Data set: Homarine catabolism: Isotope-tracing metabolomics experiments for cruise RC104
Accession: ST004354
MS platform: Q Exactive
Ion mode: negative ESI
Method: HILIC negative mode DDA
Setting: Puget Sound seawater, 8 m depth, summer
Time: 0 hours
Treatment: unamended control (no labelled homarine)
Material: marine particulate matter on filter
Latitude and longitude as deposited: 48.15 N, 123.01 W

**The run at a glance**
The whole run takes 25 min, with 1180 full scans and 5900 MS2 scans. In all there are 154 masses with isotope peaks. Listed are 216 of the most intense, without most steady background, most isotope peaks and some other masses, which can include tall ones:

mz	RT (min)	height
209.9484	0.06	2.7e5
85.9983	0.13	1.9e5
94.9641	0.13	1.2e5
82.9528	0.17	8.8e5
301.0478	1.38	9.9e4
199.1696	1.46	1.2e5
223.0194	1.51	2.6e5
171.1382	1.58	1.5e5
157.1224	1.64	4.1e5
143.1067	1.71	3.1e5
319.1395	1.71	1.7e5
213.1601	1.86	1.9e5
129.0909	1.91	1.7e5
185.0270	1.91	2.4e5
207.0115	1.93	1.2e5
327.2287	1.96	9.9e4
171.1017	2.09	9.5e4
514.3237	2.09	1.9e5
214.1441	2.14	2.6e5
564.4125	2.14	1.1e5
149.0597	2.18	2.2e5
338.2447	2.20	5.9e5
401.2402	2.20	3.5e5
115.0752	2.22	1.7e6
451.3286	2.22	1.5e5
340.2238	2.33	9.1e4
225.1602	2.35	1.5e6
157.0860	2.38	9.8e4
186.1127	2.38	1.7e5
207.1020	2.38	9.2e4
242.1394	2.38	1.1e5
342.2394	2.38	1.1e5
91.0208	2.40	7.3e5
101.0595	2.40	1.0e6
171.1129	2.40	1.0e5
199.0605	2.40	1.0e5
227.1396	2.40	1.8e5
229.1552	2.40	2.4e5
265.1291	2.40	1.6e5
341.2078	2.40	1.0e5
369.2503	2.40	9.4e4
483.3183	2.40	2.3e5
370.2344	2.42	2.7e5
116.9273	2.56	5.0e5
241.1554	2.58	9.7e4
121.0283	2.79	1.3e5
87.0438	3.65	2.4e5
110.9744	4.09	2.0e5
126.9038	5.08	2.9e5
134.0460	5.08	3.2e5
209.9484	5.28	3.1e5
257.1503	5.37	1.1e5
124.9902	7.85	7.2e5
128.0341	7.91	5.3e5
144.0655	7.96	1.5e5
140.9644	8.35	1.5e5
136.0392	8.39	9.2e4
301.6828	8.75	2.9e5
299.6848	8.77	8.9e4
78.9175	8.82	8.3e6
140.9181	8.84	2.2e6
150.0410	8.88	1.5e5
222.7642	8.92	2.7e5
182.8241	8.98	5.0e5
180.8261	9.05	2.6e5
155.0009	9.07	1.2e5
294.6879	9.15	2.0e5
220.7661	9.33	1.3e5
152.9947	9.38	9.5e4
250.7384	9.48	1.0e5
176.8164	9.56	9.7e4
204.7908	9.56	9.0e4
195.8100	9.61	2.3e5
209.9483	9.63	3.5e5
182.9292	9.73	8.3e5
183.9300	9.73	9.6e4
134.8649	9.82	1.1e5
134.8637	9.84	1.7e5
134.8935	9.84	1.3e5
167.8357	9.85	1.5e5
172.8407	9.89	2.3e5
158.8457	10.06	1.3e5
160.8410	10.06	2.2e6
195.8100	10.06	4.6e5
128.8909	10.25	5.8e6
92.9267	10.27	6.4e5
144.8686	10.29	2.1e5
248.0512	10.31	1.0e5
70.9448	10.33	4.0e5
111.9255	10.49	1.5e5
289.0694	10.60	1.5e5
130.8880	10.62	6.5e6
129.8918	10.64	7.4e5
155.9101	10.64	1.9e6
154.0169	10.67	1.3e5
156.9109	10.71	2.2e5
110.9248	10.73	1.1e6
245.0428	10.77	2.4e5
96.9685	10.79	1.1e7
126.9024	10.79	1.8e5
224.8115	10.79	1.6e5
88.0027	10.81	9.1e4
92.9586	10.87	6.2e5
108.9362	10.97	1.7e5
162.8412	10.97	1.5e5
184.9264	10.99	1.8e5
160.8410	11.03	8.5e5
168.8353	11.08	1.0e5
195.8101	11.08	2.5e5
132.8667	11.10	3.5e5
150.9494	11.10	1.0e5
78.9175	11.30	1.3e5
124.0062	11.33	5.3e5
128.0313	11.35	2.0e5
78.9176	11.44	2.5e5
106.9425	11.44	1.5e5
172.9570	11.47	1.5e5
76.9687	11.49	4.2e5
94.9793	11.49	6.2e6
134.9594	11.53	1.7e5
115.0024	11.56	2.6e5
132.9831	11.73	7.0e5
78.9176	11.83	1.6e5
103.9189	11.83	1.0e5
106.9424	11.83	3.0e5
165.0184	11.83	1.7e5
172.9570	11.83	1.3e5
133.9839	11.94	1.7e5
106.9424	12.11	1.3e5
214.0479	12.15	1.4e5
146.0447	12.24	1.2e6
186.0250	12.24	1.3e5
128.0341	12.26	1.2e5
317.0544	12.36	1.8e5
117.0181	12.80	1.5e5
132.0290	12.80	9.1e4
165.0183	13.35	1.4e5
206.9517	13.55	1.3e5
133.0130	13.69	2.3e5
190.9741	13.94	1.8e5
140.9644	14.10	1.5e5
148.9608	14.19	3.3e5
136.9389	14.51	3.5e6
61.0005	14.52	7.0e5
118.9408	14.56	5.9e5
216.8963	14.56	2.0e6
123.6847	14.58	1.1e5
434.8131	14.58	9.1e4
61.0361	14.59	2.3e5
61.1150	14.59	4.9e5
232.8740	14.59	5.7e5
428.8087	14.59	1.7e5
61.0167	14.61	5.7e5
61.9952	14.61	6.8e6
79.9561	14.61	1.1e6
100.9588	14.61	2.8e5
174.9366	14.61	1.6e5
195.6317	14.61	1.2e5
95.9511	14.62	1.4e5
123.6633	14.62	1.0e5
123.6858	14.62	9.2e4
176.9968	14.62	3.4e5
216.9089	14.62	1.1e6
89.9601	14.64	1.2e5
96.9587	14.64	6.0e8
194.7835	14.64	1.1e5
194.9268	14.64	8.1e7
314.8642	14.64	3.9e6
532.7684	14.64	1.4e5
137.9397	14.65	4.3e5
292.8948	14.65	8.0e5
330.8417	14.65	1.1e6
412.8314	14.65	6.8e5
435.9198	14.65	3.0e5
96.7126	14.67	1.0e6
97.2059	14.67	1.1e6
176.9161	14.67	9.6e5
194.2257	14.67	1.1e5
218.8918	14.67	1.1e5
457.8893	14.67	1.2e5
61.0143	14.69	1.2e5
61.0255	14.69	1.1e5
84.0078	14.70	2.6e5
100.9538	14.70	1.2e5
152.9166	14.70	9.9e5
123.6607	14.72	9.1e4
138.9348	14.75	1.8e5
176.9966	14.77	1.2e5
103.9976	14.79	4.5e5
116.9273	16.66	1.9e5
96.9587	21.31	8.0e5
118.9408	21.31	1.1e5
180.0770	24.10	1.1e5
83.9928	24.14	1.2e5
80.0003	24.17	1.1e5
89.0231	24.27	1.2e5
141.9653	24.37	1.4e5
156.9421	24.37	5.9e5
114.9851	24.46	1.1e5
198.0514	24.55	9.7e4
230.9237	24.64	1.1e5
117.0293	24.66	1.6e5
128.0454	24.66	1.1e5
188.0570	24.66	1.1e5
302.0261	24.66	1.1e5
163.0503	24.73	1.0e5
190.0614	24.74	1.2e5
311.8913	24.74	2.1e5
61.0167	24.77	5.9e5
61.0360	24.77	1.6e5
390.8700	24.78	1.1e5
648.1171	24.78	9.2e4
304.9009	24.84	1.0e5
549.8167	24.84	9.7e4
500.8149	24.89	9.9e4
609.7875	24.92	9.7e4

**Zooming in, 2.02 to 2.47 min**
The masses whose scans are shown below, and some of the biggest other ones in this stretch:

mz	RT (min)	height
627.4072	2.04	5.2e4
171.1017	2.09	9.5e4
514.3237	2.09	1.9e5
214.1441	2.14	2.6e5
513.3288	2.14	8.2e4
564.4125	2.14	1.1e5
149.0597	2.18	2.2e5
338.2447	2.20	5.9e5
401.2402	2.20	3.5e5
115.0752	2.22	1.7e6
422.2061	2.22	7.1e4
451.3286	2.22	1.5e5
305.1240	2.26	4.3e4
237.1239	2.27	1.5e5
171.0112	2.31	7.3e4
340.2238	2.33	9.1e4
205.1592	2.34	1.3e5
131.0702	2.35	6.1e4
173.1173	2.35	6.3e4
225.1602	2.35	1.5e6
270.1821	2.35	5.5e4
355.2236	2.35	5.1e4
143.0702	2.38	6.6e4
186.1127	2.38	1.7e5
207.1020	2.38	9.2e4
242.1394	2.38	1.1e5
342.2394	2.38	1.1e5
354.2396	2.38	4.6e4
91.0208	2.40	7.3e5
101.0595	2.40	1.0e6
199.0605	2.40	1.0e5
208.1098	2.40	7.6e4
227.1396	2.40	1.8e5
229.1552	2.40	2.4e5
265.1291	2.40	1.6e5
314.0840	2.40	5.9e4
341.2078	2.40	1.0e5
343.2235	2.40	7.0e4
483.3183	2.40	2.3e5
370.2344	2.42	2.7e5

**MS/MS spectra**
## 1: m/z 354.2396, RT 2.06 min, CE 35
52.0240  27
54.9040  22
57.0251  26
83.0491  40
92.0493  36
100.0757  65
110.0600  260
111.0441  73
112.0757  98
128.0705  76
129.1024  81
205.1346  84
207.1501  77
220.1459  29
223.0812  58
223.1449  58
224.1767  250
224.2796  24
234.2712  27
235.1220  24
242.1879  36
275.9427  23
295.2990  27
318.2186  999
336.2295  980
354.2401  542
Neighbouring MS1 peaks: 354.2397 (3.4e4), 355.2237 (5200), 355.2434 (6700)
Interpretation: Ion C18H32N3O4-, likely [M-H]- of C18H33N3O4; structure open. Estimated probability 0.91.

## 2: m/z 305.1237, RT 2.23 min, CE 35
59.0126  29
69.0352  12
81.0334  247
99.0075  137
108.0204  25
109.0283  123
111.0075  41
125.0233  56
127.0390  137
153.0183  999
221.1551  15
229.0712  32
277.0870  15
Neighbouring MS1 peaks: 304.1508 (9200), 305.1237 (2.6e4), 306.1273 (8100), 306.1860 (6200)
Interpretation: Ion C13H21O8-, likely [M-H]- of C13H22O8; structure open.

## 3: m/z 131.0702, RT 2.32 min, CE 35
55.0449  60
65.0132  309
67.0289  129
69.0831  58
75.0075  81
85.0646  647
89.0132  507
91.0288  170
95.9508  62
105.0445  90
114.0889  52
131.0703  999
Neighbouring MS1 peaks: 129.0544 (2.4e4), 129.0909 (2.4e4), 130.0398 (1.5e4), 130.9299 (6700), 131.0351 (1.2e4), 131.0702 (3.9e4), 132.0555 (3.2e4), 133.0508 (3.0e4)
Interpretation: Neutral losses: CH2O2 to 85.0646, C4H8 to 75.0075.

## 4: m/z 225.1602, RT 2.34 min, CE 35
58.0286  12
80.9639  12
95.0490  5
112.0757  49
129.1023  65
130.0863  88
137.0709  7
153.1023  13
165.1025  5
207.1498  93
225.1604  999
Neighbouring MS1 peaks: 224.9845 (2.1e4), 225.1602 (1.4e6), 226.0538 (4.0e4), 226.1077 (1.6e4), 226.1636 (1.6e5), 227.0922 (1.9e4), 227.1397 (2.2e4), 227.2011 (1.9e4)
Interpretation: Neutral losses: H2O to 207.1498. The ion is C12H21N2O2-. This scan alone may not settle the call.

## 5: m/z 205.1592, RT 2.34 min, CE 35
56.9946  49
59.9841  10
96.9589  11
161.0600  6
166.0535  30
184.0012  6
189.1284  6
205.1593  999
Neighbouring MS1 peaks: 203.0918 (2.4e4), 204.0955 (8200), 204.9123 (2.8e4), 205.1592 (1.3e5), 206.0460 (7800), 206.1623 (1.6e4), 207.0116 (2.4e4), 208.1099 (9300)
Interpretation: Tentative composition C14H21O-. May be an in-source fragment.

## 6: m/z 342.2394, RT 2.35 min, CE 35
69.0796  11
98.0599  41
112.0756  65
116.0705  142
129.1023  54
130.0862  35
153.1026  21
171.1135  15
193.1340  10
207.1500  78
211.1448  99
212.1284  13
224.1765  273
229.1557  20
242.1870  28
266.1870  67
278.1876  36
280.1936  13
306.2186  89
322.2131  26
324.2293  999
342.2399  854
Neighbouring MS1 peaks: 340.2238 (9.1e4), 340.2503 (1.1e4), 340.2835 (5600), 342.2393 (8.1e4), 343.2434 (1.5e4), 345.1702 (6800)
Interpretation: Neutral losses: H2O to 324.2293. Tentative composition C17H32N3O4-. Estimated probability 0.83.
Candidates for C17H33N3O4 [M-H]-, with the chance of each: 9% Ile-Ile-Val, CCC(C)C(N)C(=O)NC(C(=O)NC(C(=O)O)C(C)C)C(C)CC | 4% CCCCCC(=O)C(N)CCCC(N)C(=O)NC(C(=O)O)C(C)C (in silico) | 87% none of these

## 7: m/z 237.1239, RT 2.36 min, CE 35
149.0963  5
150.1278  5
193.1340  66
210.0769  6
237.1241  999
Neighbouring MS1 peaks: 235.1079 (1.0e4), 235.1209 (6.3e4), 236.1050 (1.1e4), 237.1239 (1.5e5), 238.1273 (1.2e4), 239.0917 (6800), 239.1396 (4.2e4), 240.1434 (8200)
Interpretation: Neutral losses: CO2 to 193.1340. Tentative composition C12H17N2O3-.

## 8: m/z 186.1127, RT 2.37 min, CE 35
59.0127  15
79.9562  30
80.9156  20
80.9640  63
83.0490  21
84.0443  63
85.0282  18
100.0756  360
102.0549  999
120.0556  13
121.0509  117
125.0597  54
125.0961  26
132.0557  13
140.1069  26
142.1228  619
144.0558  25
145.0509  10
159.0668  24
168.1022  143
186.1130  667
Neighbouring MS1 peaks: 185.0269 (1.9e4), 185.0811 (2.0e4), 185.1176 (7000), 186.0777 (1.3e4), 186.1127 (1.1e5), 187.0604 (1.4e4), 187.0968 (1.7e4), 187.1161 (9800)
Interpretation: Neutral losses: H2O to 168.1022, CO2 to 142.1228. Tentative composition C9H16NO3-. This scan alone may not settle the call.

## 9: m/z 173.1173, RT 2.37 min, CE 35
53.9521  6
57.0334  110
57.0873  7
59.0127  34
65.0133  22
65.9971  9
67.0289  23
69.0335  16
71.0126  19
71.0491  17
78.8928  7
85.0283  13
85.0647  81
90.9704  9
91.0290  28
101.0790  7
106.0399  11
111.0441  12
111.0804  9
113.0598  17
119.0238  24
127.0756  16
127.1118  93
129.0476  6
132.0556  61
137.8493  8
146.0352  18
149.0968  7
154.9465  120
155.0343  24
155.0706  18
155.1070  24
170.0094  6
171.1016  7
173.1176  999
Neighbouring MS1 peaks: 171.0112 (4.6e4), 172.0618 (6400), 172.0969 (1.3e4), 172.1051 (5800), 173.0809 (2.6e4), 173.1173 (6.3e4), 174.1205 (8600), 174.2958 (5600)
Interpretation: Neutral losses: H2O to 155.1070, CH2O2 to 127.1118, C2H6O to 127.0756.

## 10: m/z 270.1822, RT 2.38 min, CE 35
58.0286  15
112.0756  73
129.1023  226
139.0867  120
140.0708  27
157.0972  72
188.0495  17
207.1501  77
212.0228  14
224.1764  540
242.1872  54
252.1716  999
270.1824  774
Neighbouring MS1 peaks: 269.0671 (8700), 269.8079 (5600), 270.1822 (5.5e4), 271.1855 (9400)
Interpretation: Neutral losses: H2O to 252.1716, CH2O2 to 224.1764. Tentative composition C13H24N3O3-. Estimated probability 0.81.

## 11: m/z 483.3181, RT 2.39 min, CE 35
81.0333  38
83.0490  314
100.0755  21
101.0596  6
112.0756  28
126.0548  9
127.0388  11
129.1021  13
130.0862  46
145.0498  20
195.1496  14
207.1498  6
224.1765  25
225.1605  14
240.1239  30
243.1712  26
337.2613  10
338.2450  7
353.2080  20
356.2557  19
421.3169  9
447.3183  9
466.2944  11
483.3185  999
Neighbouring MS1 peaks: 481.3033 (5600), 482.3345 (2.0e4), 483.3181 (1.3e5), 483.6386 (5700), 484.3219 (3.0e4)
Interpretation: Candidate ion formulas, none certain: C24H43N4O6-, score 0.57.

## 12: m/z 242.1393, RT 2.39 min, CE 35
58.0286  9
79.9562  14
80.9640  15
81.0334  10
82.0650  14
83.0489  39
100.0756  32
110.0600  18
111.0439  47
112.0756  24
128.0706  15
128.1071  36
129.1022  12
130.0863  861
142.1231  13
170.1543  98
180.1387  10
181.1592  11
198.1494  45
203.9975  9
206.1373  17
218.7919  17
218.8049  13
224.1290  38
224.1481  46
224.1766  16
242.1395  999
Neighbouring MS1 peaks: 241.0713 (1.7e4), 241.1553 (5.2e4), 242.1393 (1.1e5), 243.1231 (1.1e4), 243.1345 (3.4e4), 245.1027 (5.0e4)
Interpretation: Tentative composition C12H20NO4-.

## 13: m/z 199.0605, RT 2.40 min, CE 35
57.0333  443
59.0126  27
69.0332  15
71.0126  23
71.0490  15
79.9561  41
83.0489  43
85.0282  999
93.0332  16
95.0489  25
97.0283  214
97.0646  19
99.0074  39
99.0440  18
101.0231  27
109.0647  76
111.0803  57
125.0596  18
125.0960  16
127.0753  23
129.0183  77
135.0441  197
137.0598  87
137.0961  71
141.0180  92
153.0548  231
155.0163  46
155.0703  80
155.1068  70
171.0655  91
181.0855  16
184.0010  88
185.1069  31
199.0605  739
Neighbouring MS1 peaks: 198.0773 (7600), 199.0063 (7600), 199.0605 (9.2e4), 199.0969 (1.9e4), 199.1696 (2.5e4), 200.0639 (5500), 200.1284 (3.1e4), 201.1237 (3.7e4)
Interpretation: Neutral losses: CH2O2 to 153.0548, CH2O2 + H2O to 135.0441.

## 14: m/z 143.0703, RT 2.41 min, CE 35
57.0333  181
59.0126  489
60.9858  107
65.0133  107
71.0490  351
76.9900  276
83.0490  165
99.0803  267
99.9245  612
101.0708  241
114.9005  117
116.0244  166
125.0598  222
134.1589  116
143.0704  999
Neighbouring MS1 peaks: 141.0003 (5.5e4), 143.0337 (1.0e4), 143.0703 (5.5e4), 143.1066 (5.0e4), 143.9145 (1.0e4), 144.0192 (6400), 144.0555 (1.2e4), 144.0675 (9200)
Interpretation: Neutral losses: H2O to 125.0598, CO2 to 99.0803. The spectrum may be mixed.

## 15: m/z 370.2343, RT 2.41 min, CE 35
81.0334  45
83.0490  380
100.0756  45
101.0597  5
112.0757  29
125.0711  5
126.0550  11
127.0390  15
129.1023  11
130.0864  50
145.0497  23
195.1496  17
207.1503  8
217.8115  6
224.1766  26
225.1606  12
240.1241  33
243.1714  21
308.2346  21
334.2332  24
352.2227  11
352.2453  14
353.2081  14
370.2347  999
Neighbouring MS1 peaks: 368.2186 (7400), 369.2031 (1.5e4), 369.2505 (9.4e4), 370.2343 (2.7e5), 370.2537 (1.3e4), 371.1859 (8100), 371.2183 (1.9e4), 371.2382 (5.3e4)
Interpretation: Best formula C18H33N3O5 as [M-H]-; not identified further.

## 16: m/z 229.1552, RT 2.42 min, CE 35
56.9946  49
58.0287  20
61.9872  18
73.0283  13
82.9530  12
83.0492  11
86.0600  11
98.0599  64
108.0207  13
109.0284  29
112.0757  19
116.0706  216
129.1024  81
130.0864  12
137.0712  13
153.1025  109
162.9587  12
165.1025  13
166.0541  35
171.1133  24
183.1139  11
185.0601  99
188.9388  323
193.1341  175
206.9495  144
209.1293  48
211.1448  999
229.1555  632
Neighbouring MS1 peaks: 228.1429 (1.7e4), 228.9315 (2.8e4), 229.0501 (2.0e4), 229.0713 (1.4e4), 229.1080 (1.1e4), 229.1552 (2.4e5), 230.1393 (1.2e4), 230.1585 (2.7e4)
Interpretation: Neutral losses: H2O to 211.1448, 2 H2O to 193.1341. Tentative composition C11H21N2O3-.

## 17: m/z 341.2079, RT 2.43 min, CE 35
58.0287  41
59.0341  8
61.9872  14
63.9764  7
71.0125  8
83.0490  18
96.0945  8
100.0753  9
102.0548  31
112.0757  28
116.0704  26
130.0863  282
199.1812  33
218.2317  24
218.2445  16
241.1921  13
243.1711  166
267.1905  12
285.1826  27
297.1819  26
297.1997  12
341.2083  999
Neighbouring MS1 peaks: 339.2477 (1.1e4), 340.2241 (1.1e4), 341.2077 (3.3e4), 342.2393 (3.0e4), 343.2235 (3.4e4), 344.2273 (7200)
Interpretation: Ion C17H29N2O5-, likely [M-H]- of C17H30N2O5; structure open.

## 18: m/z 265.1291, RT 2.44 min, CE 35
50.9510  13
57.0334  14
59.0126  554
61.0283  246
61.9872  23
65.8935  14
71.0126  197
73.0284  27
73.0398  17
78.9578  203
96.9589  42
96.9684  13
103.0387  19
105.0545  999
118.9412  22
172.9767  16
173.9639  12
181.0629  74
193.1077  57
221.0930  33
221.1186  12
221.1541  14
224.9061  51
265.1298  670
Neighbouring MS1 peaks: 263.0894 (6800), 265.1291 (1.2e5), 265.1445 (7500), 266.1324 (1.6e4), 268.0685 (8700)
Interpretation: Ion C11H21O7-, likely [M-H]- of C11H22O7; structure open.

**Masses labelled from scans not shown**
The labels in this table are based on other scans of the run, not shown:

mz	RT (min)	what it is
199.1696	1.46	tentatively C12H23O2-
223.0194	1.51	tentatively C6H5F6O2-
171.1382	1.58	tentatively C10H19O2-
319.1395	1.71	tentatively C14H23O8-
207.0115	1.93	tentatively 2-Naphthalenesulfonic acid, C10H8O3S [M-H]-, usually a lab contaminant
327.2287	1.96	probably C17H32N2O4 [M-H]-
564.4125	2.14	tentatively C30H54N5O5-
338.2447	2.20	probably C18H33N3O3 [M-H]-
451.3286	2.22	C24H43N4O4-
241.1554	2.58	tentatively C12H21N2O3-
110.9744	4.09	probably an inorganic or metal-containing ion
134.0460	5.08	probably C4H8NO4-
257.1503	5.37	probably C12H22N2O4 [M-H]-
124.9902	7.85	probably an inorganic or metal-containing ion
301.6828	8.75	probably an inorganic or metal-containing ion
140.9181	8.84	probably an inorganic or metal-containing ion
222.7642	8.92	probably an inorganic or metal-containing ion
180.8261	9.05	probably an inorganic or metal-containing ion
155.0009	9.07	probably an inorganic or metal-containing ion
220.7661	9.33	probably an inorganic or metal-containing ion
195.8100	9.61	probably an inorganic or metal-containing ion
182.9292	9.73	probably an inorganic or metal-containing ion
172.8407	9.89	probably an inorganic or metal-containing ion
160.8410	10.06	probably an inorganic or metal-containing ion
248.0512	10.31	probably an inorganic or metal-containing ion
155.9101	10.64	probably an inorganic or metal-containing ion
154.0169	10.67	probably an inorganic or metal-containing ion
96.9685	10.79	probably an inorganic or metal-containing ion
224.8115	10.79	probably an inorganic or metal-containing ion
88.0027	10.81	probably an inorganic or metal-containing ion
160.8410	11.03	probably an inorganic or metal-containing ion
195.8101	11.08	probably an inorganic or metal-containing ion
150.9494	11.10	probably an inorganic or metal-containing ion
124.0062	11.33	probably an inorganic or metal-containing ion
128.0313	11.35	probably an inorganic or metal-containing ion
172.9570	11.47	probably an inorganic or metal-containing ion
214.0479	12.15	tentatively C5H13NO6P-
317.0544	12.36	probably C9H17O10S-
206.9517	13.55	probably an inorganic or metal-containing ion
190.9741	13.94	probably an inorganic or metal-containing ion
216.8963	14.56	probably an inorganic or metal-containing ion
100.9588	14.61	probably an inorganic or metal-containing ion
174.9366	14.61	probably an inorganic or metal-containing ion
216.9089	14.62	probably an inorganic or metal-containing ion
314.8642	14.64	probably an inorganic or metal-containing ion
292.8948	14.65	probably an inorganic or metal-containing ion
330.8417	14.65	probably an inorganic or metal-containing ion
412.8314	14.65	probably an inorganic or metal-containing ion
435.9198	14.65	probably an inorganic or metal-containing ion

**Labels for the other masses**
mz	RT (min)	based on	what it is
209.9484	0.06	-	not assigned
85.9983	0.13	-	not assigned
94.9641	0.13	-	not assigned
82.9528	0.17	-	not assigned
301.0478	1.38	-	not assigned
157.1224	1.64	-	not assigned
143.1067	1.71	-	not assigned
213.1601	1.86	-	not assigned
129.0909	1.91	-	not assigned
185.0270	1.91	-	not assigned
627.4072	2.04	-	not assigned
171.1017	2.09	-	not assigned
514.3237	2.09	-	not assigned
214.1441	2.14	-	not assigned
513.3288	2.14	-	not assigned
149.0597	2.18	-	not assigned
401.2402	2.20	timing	probably [M+NO3]- of the molecule that gives 338.2447 (C18H33N3O3)
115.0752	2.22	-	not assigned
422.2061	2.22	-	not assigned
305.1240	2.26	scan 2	probably C13H22O8 [M-H]-
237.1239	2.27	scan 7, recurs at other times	tentatively C12H17N2O3- (perhaps background, or a peak's tail)
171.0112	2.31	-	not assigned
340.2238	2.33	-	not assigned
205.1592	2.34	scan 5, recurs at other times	tentatively C14H21O- (perhaps background, or a peak's tail)
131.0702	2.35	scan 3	not assigned
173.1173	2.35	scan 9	not assigned
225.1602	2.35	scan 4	probably C12H21N2O2-
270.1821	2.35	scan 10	tentatively C13H24N3O3-
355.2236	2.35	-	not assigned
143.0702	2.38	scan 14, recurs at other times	not assigned (perhaps background, or a peak's tail)
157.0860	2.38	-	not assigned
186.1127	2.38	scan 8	tentatively C9H16NO3-
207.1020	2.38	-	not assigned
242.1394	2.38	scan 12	tentatively C12H20NO4-
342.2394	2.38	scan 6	tentatively C17H32N3O4-
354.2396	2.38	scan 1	probably C18H33N3O4 [M-H]-
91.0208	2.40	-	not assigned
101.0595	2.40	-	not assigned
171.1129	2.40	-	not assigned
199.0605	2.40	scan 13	not assigned
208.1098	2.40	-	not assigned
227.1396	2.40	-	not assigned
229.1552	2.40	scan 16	tentatively C11H21N2O3-
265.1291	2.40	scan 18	probably C11H22O7 [M-H]-
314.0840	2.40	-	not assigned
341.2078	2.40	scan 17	probably C17H30N2O5 [M-H]-
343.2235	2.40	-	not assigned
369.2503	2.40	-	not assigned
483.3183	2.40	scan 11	not assigned
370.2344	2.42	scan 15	probably C18H33N3O5 [M-H]-
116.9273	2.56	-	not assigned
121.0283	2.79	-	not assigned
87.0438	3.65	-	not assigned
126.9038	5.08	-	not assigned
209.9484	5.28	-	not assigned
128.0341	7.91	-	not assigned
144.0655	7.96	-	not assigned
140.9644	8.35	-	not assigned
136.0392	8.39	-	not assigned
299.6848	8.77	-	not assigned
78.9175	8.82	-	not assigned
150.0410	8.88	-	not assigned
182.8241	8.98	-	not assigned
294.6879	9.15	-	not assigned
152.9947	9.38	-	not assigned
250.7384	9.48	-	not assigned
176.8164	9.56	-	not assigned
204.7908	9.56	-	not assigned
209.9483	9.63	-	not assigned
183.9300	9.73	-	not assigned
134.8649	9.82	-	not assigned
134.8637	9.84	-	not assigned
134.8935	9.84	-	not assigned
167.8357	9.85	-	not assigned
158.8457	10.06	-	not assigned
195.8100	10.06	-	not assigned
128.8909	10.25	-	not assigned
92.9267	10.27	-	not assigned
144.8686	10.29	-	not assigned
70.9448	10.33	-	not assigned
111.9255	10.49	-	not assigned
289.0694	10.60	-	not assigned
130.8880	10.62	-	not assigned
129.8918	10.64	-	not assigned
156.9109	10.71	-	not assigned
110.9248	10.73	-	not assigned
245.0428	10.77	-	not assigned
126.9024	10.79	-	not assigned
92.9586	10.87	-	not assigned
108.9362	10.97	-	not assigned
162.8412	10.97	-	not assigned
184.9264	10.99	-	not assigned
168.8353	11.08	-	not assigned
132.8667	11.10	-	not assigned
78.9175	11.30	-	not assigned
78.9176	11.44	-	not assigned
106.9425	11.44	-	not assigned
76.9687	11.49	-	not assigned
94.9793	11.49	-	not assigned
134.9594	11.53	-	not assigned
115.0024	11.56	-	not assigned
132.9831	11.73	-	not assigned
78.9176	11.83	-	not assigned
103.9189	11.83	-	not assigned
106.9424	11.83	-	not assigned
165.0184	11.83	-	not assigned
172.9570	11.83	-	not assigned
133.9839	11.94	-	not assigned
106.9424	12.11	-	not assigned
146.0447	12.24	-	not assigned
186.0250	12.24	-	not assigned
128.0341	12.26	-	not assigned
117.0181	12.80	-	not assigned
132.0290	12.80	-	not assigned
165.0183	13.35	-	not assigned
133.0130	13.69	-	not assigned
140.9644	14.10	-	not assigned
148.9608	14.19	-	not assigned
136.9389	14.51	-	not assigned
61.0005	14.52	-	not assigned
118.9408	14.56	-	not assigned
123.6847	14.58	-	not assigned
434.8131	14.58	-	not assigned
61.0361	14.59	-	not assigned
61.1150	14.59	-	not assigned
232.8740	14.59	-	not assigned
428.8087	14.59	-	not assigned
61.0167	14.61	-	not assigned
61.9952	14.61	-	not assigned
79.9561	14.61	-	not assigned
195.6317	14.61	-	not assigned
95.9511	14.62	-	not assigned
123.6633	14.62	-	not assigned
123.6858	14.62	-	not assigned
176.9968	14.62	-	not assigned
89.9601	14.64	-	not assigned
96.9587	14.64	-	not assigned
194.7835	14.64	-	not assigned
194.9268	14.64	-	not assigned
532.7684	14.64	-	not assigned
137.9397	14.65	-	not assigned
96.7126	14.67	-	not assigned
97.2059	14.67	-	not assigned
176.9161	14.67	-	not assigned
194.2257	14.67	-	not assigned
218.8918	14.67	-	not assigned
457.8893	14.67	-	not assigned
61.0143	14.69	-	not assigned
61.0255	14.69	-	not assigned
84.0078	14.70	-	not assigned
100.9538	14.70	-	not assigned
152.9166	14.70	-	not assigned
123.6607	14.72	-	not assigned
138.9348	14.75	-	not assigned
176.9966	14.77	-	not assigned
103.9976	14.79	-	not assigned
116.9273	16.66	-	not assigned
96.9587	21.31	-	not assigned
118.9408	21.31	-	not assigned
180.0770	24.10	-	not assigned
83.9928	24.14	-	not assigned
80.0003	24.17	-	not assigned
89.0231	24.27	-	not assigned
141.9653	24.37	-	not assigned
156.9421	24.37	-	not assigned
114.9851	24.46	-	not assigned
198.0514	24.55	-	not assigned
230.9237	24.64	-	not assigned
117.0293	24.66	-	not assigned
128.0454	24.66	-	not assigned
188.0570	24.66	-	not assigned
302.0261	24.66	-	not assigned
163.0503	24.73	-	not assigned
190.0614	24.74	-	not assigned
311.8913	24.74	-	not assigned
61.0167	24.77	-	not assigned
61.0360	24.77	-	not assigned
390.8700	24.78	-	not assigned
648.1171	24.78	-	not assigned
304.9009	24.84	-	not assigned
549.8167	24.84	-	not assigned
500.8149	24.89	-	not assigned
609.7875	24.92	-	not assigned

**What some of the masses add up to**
- At 2.20 min, 2 masses probably come from one molecule, C18H33N3O3: 338.2447 [M-H]- and 401.2402 [M+NO3]-.